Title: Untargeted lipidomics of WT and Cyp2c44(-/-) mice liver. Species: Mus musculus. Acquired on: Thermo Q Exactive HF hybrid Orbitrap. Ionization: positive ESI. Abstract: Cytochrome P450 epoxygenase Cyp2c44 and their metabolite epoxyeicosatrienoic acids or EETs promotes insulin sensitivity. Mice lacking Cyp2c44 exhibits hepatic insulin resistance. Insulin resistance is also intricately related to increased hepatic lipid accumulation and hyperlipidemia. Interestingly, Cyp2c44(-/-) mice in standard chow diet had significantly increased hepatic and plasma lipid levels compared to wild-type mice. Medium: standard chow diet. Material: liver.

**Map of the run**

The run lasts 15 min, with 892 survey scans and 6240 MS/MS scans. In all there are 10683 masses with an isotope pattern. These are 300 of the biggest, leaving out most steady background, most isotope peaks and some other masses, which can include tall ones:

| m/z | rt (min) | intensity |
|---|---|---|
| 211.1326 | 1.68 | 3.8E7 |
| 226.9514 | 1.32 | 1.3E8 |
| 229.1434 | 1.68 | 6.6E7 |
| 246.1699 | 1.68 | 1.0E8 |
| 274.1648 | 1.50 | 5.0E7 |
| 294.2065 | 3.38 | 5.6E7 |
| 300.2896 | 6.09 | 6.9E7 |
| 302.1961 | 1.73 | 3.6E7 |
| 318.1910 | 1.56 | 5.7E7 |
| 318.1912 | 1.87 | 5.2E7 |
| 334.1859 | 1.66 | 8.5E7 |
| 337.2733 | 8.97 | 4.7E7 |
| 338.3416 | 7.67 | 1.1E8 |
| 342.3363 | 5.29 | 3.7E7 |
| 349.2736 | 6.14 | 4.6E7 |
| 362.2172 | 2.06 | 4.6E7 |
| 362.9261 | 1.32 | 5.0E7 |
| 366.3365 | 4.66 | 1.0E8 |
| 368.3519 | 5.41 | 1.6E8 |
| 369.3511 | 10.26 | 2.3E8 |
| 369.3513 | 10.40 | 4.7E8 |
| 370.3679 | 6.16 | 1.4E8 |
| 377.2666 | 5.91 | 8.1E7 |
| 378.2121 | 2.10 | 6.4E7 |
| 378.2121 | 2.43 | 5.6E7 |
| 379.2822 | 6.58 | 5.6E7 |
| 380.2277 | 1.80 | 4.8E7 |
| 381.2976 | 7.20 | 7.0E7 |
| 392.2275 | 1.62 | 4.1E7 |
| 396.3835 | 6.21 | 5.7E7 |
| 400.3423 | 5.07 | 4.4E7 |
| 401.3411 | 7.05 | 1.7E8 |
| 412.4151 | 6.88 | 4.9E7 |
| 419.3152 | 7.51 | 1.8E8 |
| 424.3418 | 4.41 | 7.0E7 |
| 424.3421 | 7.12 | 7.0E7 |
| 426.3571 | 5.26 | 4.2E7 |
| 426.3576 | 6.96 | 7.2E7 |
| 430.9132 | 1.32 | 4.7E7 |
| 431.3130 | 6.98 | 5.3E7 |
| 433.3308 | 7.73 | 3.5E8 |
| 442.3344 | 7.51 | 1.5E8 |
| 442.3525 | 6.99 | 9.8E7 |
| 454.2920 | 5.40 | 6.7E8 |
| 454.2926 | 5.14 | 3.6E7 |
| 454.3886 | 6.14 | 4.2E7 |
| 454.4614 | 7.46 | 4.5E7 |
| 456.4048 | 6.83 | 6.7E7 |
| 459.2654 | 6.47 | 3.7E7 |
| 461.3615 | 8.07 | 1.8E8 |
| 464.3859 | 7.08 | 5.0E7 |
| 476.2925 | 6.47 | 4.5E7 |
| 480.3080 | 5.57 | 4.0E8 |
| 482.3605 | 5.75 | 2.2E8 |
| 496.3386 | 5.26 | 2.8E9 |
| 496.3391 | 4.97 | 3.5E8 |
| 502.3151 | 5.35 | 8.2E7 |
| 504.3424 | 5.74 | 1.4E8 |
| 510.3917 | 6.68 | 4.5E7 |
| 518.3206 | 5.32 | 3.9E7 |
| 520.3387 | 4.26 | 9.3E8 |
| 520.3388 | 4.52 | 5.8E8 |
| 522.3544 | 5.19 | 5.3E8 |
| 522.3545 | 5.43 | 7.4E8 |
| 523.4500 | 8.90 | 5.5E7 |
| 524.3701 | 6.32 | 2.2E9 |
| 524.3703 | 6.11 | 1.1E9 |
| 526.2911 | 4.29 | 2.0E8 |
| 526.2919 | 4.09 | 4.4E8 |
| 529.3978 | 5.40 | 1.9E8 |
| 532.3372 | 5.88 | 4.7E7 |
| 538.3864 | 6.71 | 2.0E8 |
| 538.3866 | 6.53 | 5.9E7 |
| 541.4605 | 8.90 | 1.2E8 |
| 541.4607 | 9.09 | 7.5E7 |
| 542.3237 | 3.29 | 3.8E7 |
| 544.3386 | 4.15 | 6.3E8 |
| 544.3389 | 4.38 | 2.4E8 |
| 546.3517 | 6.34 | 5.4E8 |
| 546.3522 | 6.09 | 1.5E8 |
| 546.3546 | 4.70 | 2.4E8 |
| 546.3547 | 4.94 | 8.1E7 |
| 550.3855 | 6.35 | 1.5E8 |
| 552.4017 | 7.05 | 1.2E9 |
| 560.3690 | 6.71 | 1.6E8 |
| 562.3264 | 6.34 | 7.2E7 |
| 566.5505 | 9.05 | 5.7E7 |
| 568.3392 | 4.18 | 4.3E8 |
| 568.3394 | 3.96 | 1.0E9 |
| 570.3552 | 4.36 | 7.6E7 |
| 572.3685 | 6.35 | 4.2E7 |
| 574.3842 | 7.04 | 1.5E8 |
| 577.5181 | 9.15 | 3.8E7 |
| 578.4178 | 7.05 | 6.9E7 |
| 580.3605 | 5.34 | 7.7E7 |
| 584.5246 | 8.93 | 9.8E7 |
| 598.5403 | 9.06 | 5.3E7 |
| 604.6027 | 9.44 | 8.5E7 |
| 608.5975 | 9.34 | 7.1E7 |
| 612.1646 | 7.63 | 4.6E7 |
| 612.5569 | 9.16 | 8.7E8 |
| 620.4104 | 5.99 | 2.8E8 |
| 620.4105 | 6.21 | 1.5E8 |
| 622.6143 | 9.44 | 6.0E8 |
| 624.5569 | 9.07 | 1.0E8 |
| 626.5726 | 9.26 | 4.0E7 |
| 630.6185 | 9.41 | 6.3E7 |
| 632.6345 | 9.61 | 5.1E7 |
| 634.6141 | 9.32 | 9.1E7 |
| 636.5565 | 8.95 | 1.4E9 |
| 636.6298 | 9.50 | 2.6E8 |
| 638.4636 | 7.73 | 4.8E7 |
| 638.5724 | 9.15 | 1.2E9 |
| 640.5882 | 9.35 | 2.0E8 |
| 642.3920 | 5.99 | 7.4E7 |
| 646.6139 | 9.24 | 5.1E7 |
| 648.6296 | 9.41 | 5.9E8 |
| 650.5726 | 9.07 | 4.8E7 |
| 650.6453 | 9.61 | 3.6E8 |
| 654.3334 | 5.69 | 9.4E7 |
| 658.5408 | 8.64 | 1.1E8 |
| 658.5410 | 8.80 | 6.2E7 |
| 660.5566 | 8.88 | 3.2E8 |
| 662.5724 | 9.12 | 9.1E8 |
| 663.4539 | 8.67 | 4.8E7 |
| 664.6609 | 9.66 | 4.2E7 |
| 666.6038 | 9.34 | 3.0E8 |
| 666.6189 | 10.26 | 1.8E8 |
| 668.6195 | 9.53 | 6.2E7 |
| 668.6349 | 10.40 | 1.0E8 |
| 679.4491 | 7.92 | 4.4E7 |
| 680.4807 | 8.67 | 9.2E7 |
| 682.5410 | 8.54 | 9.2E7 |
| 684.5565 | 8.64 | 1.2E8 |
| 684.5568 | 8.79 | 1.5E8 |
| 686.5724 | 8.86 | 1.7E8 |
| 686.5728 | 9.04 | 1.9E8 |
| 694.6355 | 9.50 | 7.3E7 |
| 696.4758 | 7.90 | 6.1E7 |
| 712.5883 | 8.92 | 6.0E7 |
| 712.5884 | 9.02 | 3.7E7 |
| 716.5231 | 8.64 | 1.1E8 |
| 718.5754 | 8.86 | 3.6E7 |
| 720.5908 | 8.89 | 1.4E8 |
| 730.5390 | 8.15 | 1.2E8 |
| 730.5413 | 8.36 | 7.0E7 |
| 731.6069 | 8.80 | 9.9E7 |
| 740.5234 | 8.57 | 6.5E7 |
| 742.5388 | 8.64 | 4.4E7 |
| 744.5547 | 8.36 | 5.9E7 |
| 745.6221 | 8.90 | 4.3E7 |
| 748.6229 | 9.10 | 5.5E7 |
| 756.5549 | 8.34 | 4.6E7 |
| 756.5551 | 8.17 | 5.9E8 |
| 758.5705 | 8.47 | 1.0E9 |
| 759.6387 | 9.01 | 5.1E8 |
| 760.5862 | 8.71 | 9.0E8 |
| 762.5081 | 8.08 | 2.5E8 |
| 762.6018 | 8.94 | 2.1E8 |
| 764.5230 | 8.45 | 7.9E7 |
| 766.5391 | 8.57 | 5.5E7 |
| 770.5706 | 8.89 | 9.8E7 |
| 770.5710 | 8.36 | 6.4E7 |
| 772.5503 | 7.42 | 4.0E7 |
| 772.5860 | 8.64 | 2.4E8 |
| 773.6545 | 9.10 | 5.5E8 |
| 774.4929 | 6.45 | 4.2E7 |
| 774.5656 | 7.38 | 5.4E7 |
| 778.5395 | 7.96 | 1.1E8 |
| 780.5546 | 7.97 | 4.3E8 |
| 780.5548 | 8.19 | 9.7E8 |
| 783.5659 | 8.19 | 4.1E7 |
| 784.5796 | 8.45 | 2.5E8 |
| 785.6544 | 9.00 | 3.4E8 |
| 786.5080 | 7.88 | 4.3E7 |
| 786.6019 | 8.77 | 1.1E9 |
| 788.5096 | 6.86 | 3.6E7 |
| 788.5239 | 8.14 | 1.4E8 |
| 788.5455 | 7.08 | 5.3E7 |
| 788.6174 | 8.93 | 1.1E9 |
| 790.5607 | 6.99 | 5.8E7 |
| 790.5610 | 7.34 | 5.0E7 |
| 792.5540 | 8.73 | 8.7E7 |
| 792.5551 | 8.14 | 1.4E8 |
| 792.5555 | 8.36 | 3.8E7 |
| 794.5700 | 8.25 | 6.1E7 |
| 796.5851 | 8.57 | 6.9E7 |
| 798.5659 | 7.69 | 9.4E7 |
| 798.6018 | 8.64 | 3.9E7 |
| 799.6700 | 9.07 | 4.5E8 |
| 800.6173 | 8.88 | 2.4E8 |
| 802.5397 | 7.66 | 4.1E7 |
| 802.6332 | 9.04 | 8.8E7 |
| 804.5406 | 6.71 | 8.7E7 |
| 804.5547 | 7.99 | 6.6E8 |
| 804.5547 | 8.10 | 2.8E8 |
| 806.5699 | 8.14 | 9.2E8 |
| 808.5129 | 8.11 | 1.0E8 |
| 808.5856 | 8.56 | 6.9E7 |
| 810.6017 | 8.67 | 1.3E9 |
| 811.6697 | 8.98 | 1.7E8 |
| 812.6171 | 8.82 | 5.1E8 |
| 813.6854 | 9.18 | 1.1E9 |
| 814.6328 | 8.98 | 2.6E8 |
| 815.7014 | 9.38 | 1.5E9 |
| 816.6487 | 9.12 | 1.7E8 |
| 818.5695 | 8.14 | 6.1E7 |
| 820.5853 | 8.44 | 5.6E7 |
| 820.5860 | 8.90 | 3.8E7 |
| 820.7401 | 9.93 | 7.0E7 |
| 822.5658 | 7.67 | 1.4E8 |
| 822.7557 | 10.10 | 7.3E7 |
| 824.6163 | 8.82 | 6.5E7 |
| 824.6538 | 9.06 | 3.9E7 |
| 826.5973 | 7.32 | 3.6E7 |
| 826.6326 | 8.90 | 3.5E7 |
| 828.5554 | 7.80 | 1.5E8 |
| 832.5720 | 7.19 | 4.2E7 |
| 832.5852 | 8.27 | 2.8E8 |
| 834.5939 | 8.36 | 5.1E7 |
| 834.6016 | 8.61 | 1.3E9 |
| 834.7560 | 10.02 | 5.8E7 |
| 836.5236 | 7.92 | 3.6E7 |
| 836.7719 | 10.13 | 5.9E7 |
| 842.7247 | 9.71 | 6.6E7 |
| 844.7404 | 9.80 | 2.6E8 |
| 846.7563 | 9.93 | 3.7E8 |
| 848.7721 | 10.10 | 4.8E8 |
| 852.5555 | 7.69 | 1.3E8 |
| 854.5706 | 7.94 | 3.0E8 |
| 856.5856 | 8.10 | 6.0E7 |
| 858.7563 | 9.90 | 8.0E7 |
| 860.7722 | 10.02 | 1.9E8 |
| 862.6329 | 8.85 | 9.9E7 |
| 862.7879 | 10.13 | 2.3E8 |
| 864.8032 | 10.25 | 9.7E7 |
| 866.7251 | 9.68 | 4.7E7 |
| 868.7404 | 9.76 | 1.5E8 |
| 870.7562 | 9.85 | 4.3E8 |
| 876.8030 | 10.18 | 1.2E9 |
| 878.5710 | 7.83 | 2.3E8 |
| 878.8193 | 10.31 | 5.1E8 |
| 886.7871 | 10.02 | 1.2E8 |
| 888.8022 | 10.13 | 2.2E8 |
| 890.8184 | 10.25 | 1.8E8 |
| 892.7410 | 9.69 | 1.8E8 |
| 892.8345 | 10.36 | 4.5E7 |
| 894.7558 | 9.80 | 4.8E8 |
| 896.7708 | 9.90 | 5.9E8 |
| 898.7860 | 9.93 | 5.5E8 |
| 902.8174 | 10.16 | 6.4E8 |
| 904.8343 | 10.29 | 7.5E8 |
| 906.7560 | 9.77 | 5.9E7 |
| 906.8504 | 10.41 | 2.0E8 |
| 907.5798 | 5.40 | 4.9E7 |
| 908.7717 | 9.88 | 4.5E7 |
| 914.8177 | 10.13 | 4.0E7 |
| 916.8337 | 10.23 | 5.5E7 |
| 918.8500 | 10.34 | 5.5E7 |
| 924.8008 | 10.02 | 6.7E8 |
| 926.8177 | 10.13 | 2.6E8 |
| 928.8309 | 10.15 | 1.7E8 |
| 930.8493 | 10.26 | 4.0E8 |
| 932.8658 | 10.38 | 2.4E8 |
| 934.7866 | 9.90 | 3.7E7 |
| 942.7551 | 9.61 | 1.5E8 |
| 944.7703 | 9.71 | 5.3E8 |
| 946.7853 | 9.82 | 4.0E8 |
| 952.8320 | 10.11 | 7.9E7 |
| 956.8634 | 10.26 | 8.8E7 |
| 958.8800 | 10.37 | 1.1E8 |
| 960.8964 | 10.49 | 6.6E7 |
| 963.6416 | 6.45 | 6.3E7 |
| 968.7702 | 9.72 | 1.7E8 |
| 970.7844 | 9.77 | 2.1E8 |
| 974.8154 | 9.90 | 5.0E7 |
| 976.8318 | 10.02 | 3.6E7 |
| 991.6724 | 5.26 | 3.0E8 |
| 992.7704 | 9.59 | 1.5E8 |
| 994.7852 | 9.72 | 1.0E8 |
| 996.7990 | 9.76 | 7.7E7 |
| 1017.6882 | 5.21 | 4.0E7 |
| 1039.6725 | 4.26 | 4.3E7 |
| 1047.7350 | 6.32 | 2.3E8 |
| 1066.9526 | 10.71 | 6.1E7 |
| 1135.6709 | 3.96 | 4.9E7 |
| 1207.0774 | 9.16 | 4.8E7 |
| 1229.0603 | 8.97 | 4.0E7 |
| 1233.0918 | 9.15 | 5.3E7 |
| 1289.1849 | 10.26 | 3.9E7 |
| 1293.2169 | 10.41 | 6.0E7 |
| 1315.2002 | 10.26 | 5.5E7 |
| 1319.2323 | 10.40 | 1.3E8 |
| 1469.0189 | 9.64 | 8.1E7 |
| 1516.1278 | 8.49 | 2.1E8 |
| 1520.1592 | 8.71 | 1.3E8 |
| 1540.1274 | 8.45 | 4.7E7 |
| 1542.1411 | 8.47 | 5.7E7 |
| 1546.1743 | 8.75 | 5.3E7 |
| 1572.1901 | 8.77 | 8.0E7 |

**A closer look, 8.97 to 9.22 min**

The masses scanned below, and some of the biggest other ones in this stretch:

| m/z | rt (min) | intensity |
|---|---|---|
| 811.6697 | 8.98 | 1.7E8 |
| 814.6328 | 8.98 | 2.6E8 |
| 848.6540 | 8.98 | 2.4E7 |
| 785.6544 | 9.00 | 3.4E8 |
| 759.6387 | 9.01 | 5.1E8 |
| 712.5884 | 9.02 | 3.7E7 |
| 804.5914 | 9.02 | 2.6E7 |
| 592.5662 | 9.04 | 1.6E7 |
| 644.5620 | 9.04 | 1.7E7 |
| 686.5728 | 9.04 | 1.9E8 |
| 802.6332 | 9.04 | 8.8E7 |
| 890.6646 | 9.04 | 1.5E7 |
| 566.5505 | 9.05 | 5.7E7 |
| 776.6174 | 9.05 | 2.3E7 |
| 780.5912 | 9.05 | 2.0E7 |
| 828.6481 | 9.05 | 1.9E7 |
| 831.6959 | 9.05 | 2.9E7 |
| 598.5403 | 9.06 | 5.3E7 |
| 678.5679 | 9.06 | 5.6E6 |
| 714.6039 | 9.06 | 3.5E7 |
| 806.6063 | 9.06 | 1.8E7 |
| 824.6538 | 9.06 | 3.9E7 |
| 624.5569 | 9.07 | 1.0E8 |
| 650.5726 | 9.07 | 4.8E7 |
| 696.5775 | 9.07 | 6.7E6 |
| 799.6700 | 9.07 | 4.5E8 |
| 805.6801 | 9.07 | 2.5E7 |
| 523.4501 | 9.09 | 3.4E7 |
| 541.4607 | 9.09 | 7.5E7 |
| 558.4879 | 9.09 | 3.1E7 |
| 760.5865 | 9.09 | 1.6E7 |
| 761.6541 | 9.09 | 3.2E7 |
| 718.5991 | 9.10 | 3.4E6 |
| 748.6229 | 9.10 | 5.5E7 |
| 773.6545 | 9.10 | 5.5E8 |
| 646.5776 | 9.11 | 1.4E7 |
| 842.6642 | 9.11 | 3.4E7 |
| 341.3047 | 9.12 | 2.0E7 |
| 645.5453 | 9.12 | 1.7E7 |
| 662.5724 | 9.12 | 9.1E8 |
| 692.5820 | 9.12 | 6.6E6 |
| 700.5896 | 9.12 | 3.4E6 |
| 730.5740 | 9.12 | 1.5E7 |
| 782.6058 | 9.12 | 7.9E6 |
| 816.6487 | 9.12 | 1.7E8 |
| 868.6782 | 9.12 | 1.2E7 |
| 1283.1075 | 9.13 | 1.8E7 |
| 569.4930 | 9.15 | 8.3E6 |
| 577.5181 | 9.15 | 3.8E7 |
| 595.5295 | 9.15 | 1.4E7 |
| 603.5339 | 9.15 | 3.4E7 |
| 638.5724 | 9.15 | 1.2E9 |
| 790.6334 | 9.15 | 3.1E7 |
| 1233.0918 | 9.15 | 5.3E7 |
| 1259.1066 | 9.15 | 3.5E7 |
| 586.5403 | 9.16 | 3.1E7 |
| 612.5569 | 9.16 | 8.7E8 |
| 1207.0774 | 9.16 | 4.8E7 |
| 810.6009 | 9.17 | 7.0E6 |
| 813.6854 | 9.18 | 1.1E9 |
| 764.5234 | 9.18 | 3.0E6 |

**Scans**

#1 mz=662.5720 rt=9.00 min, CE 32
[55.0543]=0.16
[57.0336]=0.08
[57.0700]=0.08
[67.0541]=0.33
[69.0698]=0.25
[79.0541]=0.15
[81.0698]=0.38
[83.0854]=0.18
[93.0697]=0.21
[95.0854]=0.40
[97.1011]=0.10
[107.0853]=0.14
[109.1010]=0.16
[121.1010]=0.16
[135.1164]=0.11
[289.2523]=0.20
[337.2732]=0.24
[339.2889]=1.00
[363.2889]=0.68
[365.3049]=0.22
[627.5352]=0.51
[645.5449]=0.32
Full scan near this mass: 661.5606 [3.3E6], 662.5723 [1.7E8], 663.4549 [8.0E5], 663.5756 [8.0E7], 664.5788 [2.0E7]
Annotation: The fragments point to diacylglycerol: DG 18:1_20:3, C41H72O5, [M+NH4]+.
Assigned peaks:
55.0543 C4H7+
57.0336 C3H5O+
57.0700 C4H9+
67.0541 C5H7+
69.0698 C5H9+
79.0541 C6H7+
81.0698 C6H9+
83.0854 C6H11+
93.0697 C7H9+
95.0854 C7H11+
97.1011 C7H13+
107.0853 C8H11+
109.1010 C8H13+
135.1164 C10H15+
289.2523 C20H33O+
337.2732 C21H37O3+
339.2889 C21H39O3+
363.2889 C23H39O3+
365.3049 C23H41O3+
627.5352 C41H71O4+ loss of H2O + NH3
645.5449 C41H73O5+ loss of NH3

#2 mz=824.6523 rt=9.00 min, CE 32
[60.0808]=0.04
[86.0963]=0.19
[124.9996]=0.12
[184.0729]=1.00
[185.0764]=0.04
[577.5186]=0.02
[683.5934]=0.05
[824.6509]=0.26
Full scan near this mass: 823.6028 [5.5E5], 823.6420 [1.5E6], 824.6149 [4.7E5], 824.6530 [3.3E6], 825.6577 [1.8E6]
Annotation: Lipid: PC O-40:4 (C48H90NO7P, [M+H]+).
Assigned peaks:
60.0808 C3H10N+
86.0963 C5H12N+
124.9996 C2H6O4P+
184.0729 C5H15NO4P+
683.5934 C45H79O4+
824.6509 precursor

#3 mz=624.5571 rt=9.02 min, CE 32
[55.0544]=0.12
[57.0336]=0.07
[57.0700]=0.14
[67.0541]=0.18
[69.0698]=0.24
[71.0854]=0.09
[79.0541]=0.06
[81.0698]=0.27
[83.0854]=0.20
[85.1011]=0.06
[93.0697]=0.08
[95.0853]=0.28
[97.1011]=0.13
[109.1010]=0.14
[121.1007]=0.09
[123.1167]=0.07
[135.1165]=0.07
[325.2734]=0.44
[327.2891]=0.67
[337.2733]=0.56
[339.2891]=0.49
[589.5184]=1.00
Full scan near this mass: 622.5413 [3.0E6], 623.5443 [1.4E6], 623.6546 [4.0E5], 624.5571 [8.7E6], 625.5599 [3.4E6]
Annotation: Level 3: DG 35:2 | C38H70O5 | [M+NH4]+.
Assigned peaks:
55.0544 C4H7+
57.0336 C3H5O+
57.0700 C4H9+
67.0541 C5H7+
69.0698 C5H9+
71.0854 C5H11+
79.0541 C6H7+
81.0698 C6H9+
83.0854 C6H11+
85.1011 C6H13+
93.0697 C7H9+
95.0853 C7H11+
97.1011 C7H13+
109.1010 C8H13+
135.1165 C10H15+
325.2734 C20H37O3+
327.2891 C20H39O3+
337.2733 C21H37O3+
339.2891 C21H39O3+
589.5184 C38H69O4+ loss of H2O + NH3

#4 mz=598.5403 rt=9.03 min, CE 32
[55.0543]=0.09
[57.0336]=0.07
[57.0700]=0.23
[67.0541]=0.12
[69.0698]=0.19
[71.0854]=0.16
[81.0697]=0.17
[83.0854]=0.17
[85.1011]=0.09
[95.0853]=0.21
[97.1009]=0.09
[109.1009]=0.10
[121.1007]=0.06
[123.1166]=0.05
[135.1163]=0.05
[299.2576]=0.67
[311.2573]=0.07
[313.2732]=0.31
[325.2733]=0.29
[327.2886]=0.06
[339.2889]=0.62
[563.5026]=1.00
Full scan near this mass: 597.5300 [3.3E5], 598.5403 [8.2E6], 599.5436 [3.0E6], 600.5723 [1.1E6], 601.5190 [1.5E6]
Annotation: Lipid: DG 33:1 (C36H68O5, [M+NH4]+). Sum composition; the individual chains are not resolved.
Assigned peaks:
55.0543 C4H7+
57.0336 C3H5O+
57.0700 C4H9+
67.0541 C5H7+
69.0698 C5H9+
71.0854 C5H11+
81.0697 C6H9+
83.0854 C6H11+
85.1011 C6H13+
95.0853 C7H11+
97.1009 C7H13+
109.1009 C8H13+
135.1163 C10H15+
299.2576 C18H35O3+
311.2573 C19H35O3+
313.2732 C19H37O3+
325.2733 C20H37O3+
327.2886 C20H39O3+
339.2889 C21H39O3+
563.5026 C36H67O4+ loss of H2O + NH3

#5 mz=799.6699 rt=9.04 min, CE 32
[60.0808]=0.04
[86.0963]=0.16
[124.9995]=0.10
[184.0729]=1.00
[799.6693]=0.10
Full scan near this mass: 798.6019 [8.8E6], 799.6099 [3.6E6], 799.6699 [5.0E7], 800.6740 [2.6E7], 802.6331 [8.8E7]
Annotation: [M+H]+ of SM 41:2;O2, C46H91N2O6P (rule-based lipid annotation).
Assigned peaks:
86.0963 C5H12N+
124.9995 C2H6O4P+
184.0729 C5H15NO4P+
799.6693 precursor

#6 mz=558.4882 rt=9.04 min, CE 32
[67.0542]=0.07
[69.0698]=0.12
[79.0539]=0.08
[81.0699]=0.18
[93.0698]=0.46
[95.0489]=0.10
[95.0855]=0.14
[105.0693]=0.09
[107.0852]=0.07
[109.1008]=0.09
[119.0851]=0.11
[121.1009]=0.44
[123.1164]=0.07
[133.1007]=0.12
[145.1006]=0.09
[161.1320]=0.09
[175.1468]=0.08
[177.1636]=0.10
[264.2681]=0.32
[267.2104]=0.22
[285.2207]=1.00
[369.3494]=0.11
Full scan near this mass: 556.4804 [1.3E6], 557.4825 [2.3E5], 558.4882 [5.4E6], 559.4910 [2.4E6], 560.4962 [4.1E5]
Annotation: Composition C36H64NO3+; not identified further.
Assigned peaks:
67.0542 C5H7+
69.0698 C5H9+
79.0539 C6H7+
81.0699 C6H9+
93.0698 C7H9+
95.0489 C6H7O+
95.0855 C7H11+
105.0693 C8H9+
107.0852 C8H11+
109.1008 C8H13+
119.0851 C9H11+
133.1007 C10H13+
145.1006 C11H13+
161.1320 C12H17+
175.1468 C13H19+
177.1636 C13H21+
264.2681 C18H34N+
267.2104 C20H27+
285.2207 C20H29O+
369.3494 C27H45+

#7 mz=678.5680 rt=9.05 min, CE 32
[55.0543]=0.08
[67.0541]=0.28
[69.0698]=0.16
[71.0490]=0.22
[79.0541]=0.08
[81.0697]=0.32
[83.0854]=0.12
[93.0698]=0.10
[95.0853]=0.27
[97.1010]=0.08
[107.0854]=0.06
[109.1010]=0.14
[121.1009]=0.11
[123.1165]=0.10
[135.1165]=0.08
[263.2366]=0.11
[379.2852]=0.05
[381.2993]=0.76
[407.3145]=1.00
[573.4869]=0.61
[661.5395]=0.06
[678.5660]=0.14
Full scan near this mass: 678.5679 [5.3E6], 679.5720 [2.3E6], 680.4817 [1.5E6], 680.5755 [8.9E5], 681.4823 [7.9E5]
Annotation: C41H76NO6+; most likely C41H72O6 as [M+NH4]+. No structure assigned. Class: Glycerolipids.
Assigned peaks:
55.0543 C4H7+
67.0541 C5H7+
69.0698 C5H9+
71.0490 C4H7O+
79.0541 C6H7+
81.0697 C6H9+
83.0854 C6H11+
93.0698 C7H9+
95.0853 C7H11+
97.1010 C7H13+
107.0854 C8H11+
109.1010 C8H13+
135.1165 C10H15+
263.2366 C18H31O+
379.2852 C23H39O4+
381.2993 C23H41O4+
407.3145 C25H43O4+
573.4869 C37H65O4+
661.5395 C41H73O6+ loss of NH3
678.5660 precursor

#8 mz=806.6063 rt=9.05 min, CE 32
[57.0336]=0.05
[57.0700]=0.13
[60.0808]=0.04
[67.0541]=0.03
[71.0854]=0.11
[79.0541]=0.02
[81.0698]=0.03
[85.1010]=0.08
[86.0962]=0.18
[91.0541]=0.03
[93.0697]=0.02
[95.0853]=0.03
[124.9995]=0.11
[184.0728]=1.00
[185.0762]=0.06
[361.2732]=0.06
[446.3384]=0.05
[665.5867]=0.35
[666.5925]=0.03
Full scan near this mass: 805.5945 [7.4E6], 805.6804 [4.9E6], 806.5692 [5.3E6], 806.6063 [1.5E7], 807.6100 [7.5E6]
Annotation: Composition C47H85NO7P+; not identified further. Class: Glycerophospholipids.
Assigned peaks:
57.0336 C3H5O+
57.0700 C4H9+
71.0854 C5H11+
85.1010 C6H13+
86.0962 C5H12N+
124.9995 C2H6O4P+
184.0728 C5H15NO4P+
361.2732 C23H37O3+
446.3384 C24H49NO4P+
665.5867 C45H77O3+

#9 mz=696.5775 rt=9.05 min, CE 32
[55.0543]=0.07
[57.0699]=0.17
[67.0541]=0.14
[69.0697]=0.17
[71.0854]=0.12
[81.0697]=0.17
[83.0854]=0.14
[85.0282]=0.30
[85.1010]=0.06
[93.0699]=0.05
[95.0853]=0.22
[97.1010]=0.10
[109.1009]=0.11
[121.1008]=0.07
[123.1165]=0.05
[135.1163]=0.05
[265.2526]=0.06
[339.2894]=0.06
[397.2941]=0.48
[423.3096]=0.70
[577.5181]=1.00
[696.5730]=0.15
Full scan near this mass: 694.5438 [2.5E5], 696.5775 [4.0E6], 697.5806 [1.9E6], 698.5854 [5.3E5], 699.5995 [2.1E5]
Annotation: Composition C41H78NO7+; not identified further. Class: Glycerolipids.
Assigned peaks:
55.0543 C4H7+
57.0699 C4H9+
67.0541 C5H7+
69.0697 C5H9+
71.0854 C5H11+
81.0697 C6H9+
83.0854 C6H11+
85.0282 C4H5O2+
85.1010 C6H13+
93.0699 C7H9+
95.0853 C7H11+
97.1010 C7H13+
109.1009 C8H13+
135.1163 C10H15+
265.2526 C18H33O+
339.2894 C21H39O3+
397.2941 C23H41O5+
423.3096 C25H43O5+
577.5181 C37H69O4+
696.5730 precursor

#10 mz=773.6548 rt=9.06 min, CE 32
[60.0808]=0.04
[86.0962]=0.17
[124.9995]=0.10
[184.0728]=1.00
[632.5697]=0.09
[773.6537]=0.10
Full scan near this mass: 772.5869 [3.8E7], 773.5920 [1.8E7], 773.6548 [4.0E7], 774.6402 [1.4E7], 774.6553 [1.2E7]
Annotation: Fragments are those of a sphingomyelin. Mass fits SM 39:1;O2, C44H89N2O6P, as [M+H]+.
Assigned peaks:
86.0962 C5H12N+
124.9995 C2H6O4P+
184.0728 C5H15NO4P+
773.6537 precursor

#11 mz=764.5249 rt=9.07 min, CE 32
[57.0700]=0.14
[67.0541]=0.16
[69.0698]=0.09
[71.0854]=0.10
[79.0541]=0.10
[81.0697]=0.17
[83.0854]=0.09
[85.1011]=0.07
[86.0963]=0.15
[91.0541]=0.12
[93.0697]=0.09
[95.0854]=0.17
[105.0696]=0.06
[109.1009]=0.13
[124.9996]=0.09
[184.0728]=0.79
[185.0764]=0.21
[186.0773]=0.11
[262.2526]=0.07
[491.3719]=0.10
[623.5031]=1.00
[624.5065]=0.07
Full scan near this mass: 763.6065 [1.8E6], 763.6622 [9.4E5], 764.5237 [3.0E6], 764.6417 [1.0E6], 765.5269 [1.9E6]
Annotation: Composition C43H75NO8P+; not identified further. Class: Glycerophospholipids.
Assigned peaks:
57.0700 C4H9+
67.0541 C5H7+
69.0698 C5H9+
71.0854 C5H11+
79.0541 C6H7+
81.0697 C6H9+
83.0854 C6H11+
85.1011 C6H13+
86.0963 C5H12N+
91.0541 C7H7+
93.0697 C7H9+
95.0854 C7H11+
105.0696 C8H9+
109.1009 C8H13+
124.9996 C2H6O4P+
184.0728 C5H15NO4P+
262.2526 C18H32N+
491.3719 C30H51O5+
623.5031 C41H67O4+

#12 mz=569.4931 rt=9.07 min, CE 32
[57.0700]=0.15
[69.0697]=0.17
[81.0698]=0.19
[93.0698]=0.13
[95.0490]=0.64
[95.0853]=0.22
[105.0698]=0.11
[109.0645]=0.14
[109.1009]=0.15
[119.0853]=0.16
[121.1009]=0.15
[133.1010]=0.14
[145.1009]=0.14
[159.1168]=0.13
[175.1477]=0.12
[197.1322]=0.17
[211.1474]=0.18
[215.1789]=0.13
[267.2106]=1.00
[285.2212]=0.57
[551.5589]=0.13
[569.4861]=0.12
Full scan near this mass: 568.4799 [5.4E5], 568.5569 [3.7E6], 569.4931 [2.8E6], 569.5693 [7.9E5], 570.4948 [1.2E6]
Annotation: Ion formula probably C38H65O3+.
Assigned peaks:
57.0700 C4H9+
69.0697 C5H9+
81.0698 C6H9+
93.0698 C7H9+
95.0490 C6H7O+
95.0853 C7H11+
105.0698 C8H9+
109.0645 C7H9O+
109.1009 C8H13+
119.0853 C9H11+
133.1010 C10H13+
145.1009 C11H13+
159.1168 C12H15+
175.1477 C13H19+
197.1322 C15H17+
211.1474 C16H19+
215.1789 C16H23+
267.2106 C20H27+
285.2212 C20H29O+
569.4861 precursor

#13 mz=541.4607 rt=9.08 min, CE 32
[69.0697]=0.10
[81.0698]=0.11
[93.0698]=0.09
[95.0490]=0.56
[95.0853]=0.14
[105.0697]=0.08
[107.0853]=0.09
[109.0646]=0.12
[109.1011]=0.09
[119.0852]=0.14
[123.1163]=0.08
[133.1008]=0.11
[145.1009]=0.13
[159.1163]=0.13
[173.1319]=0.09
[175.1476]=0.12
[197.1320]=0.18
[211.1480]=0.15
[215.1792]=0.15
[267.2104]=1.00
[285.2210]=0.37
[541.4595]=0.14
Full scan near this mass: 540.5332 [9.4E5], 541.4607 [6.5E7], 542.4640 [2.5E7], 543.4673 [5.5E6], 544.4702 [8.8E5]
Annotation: Appears at about the same time as scan 6, and together they fit one molecule, C36H60O3, as [M+NH4]+ there and [M+H]+ here. The ion is then C36H61O3+.
Candidates for C36H60O3 [M+H]+, with the chance of each:
16% CCCCCCCCCCCCCCCC(=O)OCC=C(C)C=CC=C(C)C=CC12OC1(C)CCCC2(C)C
84% not listed
Assigned peaks:
69.0697 C5H9+
81.0698 C6H9+
93.0698 C7H9+
95.0490 C6H7O+
95.0853 C7H11+
105.0697 C8H9+
107.0853 C8H11+
109.0646 C7H9O+
109.1011 C8H13+
119.0852 C9H11+
133.1008 C10H13+
145.1009 C11H13+
159.1163 C12H15+
173.1319 C13H17+
175.1476 C13H19+
197.1320 C15H17+
211.1480 C16H19+
215.1792 C16H23+
267.2104 C20H27+
285.2210 C20H29O+
541.4595 precursor

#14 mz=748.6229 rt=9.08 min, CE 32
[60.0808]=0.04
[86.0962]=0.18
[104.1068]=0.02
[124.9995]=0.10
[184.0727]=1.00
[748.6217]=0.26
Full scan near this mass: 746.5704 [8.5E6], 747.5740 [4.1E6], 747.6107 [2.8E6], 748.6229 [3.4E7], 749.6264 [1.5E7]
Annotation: ether phosphatidylcholine; PC O-34:0; C42H86NO7P; [M+H]+.
Assigned peaks:
60.0808 C3H10N+
86.0962 C5H12N+
124.9995 C2H6O4P+
184.0727 C5H15NO4P+
748.6217 precursor

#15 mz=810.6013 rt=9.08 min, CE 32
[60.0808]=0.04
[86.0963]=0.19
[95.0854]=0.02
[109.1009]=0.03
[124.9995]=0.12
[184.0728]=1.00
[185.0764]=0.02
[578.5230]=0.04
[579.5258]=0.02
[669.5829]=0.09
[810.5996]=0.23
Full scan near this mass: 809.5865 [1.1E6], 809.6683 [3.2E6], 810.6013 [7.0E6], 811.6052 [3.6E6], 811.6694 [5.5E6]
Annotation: Composition C46H85NO8P+; not identified further.
Assigned peaks:
86.0963 C5H12N+
124.9995 C2H6O4P+
184.0728 C5H15NO4P+
669.5829 C44H77O4+
810.5996 precursor

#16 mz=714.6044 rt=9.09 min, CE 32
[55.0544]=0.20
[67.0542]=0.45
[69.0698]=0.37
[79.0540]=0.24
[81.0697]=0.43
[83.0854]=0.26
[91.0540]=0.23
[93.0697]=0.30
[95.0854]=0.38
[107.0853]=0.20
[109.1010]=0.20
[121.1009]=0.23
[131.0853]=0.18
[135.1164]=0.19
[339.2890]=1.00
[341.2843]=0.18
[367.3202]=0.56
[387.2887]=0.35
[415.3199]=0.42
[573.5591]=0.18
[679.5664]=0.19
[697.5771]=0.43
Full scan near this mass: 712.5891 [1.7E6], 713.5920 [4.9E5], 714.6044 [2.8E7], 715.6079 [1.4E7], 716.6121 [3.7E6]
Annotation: Lipid: DG 42:6 (C45H76O5, [M+NH4]+).
Assigned peaks:
55.0544 C4H7+
67.0542 C5H7+
69.0698 C5H9+
79.0540 C6H7+
81.0697 C6H9+
83.0854 C6H11+
91.0540 C7H7+
93.0697 C7H9+
95.0854 C7H11+
107.0853 C8H11+
109.1010 C8H13+
131.0853 C10H11+
135.1164 C10H15+
339.2890 C21H39O3+
341.2843 C24H37O+
367.3202 C23H43O3+
387.2887 C25H39O3+
415.3199 C27H43O3+
573.5591 C39H73O2+
679.5664 C45H75O4+ loss of H2O + NH3
697.5771 C45H77O5+ loss of NH3

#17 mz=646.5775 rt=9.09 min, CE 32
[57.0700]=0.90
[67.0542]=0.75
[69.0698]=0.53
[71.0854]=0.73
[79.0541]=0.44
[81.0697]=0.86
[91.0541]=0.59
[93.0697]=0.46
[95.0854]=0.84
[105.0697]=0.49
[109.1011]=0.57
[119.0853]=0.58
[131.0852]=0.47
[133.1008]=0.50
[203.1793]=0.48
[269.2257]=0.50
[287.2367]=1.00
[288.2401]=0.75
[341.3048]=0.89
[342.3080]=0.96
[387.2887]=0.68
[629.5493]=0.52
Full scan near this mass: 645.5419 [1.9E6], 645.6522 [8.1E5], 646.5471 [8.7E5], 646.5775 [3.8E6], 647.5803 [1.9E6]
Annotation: C41H76NO4+; most likely C41H72O4 as [M+NH4]+. No structure assigned. Class: Glycerolipids.
Assigned peaks:
57.0700 C4H9+
67.0542 C5H7+
69.0698 C5H9+
71.0854 C5H11+
79.0541 C6H7+
81.0697 C6H9+
91.0541 C7H7+
93.0697 C7H9+
95.0854 C7H11+
105.0697 C8H9+
109.1011 C8H13+
119.0853 C9H11+
131.0852 C10H11+
133.1008 C10H13+
203.1793 C15H23+
269.2257 C20H29+
287.2367 C20H31O+
341.3048 C21H41O3+
629.5493 C41H73O4+ loss of NH3

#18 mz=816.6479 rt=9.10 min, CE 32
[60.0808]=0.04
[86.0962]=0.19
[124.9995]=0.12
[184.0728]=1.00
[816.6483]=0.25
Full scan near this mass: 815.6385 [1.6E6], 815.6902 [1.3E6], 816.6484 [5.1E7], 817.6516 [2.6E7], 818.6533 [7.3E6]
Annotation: PC 38:1, C46H90NO8P, [M+H]+; phosphatidylcholine by its class-specific fragments.
Assigned peaks:
60.0808 C3H10N+
86.0962 C5H12N+
124.9995 C2H6O4P+
184.0728 C5H15NO4P+
816.6483 precursor

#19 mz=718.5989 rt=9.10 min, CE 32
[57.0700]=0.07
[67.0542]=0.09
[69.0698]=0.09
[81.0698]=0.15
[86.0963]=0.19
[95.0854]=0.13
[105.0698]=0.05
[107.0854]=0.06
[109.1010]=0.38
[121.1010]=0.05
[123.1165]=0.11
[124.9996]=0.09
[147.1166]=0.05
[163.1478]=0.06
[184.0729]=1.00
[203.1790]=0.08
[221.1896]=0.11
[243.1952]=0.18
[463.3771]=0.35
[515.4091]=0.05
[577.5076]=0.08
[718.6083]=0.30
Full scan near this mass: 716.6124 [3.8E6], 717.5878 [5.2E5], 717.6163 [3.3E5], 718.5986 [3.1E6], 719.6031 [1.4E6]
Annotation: Formula only (level 4): ion C44H80NO6+; adduct uncertain.
Assigned peaks:
57.0700 C4H9+
67.0542 C5H7+
69.0698 C5H9+
81.0698 C6H9+
95.0854 C7H11+
105.0698 C8H9+
107.0854 C8H11+
109.1010 C8H13+
147.1166 C11H15+
163.1478 C12H19+
203.1790 C15H23+
221.1896 C15H25O+
243.1952 C14H27O3+
463.3771 C29H51O4+
515.4091 C33H55O4+

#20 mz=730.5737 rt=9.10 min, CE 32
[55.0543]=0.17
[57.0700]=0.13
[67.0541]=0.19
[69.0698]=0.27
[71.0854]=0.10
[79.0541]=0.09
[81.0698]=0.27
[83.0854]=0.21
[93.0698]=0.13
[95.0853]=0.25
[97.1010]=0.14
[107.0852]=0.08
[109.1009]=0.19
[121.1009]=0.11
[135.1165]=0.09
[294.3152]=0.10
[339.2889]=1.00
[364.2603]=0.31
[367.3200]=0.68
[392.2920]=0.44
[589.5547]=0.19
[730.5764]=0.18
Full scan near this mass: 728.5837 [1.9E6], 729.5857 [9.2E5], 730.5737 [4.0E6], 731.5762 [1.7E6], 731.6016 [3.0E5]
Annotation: Composition C41H81NO7P+; not identified further. Class: Glycerophospholipids.
Assigned peaks:
55.0543 C4H7+
57.0700 C4H9+
67.0541 C5H7+
69.0698 C5H9+
71.0854 C5H11+
79.0541 C6H7+
81.0698 C6H9+
83.0854 C6H11+
93.0698 C7H9+
95.0853 C7H11+
97.1010 C7H13+
107.0852 C8H11+
109.1009 C8H13+
135.1165 C10H15+
294.3152 C20H40N+
339.2889 C21H39O3+
364.2603 C18H39NO4P+
367.3200 C23H43O3+
589.5547 C39H73O3+
730.5764 precursor

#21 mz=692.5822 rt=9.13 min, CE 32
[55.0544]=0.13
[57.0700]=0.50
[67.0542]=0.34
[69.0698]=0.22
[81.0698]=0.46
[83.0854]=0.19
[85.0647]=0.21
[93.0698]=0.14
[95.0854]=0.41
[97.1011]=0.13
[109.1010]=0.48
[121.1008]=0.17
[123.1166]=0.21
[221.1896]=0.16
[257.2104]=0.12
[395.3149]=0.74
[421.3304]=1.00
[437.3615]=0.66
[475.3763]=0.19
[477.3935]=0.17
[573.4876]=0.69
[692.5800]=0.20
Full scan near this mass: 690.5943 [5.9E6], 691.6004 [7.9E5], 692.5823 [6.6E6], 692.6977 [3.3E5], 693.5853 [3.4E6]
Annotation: [M+NH4]+ of TG 39:3, C42H74O6 (rule-based lipid annotation).
Assigned peaks:
55.0544 C4H7+
57.0700 C4H9+
67.0542 C5H7+
69.0698 C5H9+
81.0698 C6H9+
83.0854 C6H11+
85.0647 C5H9O+
93.0698 C7H9+
95.0854 C7H11+
97.1011 C7H13+
109.1010 C8H13+
221.1896 C15H25O+
257.2104 C15H29O3+
395.3149 C24H43O4+
421.3304 C26H45O4+
437.3615 C27H49O4+
475.3763 C30H51O4+
477.3935 C30H53O4+
573.4876 C37H65O4+
692.5800 precursor

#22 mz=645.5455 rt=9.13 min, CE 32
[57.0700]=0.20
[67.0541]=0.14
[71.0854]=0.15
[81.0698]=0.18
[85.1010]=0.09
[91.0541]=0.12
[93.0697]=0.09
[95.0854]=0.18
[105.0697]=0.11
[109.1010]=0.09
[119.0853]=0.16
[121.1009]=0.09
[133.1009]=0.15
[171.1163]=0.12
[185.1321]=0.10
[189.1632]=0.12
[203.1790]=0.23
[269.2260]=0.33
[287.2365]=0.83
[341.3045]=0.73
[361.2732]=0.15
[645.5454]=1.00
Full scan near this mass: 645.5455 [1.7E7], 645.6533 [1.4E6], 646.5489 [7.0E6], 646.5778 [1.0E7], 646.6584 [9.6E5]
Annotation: Comes out with scan 1, and the two masses fit one molecule, C41H72O5, as [M+NH4]+ there and [M+H]+ here. That would make the ion C41H73O5+.
Assigned peaks:
57.0700 C4H9+
67.0541 C5H7+
71.0854 C5H11+
81.0698 C6H9+
85.1010 C6H13+
91.0541 C7H7+
93.0697 C7H9+
95.0854 C7H11+
105.0697 C8H9+
109.1010 C8H13+
119.0853 C9H11+
133.1009 C10H13+
171.1163 C13H15+
185.1321 C14H17+
189.1632 C14H21+
203.1790 C15H23+
269.2260 C20H29+
287.2365 C20H31O+
341.3045 C21H41O3+
361.2732 C23H37O3+
645.5454 precursor

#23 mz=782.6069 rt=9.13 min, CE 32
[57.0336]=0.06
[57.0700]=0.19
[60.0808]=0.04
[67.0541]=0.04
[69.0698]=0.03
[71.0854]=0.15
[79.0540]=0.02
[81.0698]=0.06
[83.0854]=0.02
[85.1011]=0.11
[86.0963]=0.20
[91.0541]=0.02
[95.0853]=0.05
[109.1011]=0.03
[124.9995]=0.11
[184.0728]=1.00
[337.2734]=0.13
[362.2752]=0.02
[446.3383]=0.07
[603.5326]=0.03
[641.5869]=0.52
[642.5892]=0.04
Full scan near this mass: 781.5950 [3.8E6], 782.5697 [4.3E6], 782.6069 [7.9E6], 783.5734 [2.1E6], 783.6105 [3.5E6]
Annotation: Composition C45H85NO7P+; not identified further. This ion alone may not settle the call.
Assigned peaks:
57.0336 C3H5O+
57.0700 C4H9+
60.0808 C3H10N+
67.0541 C5H7+
71.0854 C5H11+
81.0698 C6H9+
85.1011 C6H13+
86.0963 C5H12N+
95.0853 C7H11+
124.9995 C2H6O4P+
184.0728 C5H15NO4P+
337.2734 C21H37O3+
446.3383 C24H49NO4P+
641.5869 C43H77O3+

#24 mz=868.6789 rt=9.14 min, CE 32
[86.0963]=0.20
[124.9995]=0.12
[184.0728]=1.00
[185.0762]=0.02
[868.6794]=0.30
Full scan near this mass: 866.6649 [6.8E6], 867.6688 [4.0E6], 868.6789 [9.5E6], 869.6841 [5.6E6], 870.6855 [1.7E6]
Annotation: [M+H]+ of PC 42:3, C50H94NO8P (rule-based lipid annotation).
Assigned peaks:
86.0963 C5H12N+
124.9995 C2H6O4P+
184.0728 C5H15NO4P+
868.6794 precursor

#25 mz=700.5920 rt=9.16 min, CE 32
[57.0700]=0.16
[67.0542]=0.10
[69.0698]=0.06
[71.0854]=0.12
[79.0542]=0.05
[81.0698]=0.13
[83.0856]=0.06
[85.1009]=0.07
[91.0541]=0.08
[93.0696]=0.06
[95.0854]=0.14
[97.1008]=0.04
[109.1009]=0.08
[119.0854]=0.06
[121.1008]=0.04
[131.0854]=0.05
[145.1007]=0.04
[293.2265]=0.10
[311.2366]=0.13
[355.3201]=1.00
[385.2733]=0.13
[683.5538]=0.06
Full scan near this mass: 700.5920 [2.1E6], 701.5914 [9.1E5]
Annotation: C44H78NO5+; most likely C44H74O5 as [M+NH4]+. No structure assigned.
Assigned peaks:
57.0700 C4H9+
67.0542 C5H7+
69.0698 C5H9+
71.0854 C5H11+
79.0542 C6H7+
81.0698 C6H9+
83.0856 C6H11+
85.1009 C6H13+
91.0541 C7H7+
93.0696 C7H9+
95.0854 C7H11+
97.1008 C7H13+
109.1009 C8H13+
119.0854 C9H11+
131.0854 C10H11+
145.1007 C11H13+
293.2265 C22H29+
311.2366 C22H31O+
355.3201 C22H43O3+
385.2733 C25H37O3+

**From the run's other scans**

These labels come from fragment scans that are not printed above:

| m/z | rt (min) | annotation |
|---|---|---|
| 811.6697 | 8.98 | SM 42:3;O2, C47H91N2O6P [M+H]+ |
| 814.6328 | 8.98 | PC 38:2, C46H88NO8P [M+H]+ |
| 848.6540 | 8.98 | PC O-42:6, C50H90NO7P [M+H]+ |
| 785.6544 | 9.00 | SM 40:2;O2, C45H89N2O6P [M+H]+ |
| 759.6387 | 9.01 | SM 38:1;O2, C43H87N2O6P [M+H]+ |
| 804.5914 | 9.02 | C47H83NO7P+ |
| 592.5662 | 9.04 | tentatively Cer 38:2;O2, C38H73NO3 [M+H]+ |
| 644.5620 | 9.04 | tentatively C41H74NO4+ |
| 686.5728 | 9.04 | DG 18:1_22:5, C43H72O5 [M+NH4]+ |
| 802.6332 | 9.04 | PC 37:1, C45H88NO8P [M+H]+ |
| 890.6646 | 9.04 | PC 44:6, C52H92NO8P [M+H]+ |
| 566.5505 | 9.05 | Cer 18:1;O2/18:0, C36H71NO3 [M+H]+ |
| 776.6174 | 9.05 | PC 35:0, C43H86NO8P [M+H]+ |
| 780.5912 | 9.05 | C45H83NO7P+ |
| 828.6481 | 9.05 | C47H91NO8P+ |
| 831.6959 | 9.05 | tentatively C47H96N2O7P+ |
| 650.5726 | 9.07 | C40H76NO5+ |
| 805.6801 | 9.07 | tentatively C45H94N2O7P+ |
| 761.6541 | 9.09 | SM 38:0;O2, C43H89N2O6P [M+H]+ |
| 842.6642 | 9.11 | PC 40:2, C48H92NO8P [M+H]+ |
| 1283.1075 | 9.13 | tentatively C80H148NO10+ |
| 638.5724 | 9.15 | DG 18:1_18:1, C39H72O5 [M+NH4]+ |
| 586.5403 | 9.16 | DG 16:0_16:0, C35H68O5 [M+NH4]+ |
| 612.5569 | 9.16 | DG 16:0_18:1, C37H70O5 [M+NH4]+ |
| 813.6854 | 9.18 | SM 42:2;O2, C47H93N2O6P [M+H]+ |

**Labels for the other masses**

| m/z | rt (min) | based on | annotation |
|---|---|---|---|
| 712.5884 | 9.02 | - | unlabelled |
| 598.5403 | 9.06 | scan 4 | DG 33:1, C36H68O5 [M+NH4]+ |
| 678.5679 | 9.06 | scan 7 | probably C41H72O6 [M+NH4]+ |
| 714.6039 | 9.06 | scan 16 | DG 42:6, C45H76O5 [M+NH4]+ |
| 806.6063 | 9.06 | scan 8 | C47H85NO7P+ |
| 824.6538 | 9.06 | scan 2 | PC O-40:4, C48H90NO7P [M+H]+ |
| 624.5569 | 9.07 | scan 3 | DG 35:2, C38H70O5 [M+NH4]+ |
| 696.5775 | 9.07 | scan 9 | C41H78NO7+ |
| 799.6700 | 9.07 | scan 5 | SM 41:2;O2, C46H91N2O6P [M+H]+ |
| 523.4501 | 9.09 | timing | probably [M+H-H2O]+ of the molecule that gives 541.4607 (C36H60O3) |
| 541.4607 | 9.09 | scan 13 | C36H61O3+, which with 558.4879 and 523.4501 fits [M+H]+ of C36H60O3 |
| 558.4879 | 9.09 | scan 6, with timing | probably [M+NH4]+ of the molecule that gives 541.4607 (C36H60O3) |
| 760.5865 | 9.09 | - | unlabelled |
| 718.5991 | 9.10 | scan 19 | C44H80NO6+ |
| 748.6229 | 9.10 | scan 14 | PC O-34:0, C42H86NO7P [M+H]+ |
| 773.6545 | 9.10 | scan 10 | SM 39:1;O2, C44H89N2O6P [M+H]+ |
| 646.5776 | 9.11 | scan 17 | probably C41H72O4 [M+NH4]+ |
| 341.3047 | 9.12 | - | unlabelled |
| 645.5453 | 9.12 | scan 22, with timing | probably [M+H]+ of the molecule that gives 662.5724 (DG 18:1_20:3) |
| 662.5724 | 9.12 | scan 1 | DG 18:1_20:3, C41H72O5 [M+NH4]+ |
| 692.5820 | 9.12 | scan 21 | TG 39:3, C42H74O6 [M+NH4]+ |
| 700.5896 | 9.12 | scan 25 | probably C44H74O5 [M+NH4]+ |
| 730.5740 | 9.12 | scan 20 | C41H81NO7P+ |
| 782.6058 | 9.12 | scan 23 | probably C45H85NO7P+ |
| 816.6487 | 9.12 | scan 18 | PC 38:1, C46H90NO8P [M+H]+ |
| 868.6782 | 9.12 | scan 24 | PC 42:3, C50H94NO8P [M+H]+ |
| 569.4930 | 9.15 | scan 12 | tentatively C38H65O3+ |
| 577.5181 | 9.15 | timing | probably [M+H-H2O]+ of the molecule that gives 612.5569 (DG 16:0_18:1) |
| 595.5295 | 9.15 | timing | probably [M+H]+ of the molecule that gives 612.5569 (DG 16:0_18:1) |
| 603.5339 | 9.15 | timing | probably [M+H-H2O]+ of the molecule that gives 638.5724 (DG 18:1_18:1) |
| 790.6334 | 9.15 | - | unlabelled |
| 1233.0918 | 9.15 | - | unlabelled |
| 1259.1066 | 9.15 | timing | probably [2M+NH4]+ of the molecule that gives 638.5724 (DG 18:1_18:1) |
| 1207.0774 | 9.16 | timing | probably [2M+NH4]+ of the molecule that gives 612.5569 (DG 16:0_18:1) |
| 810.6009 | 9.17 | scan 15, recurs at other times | C46H85NO8P+ (perhaps background, or a peak's tail) |
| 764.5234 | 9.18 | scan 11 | C43H75NO8P+ |

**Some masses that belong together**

- At 9.09 min, 3 masses probably come from one molecule, C36H60O3: 541.4607 [M+H]+, 558.4879 [M+NH4]+ and 523.4501 [M+H-H2O]+.
- At 9.12 min, 2 masses probably come from one molecule, DG 18:1_20:3 (C41H72O5): 662.5724 [M+NH4]+ and 645.5453 [M+H]+.
- At 9.15 min, 3 masses probably come from one molecule, DG 18:1_18:1 (C39H72O5): 638.5724 [M+NH4]+, 603.5339 [M+H-H2O]+ and 1259.1066 [2M+NH4]+.
- At 9.16 min, 4 masses probably come from one molecule, DG 16:0_18:1 (C37H70O5): 612.5569 [M+NH4]+, 595.5295 [M+H]+, 577.5181 [M+H-H2O]+ and 1207.0774 [2M+NH4]+.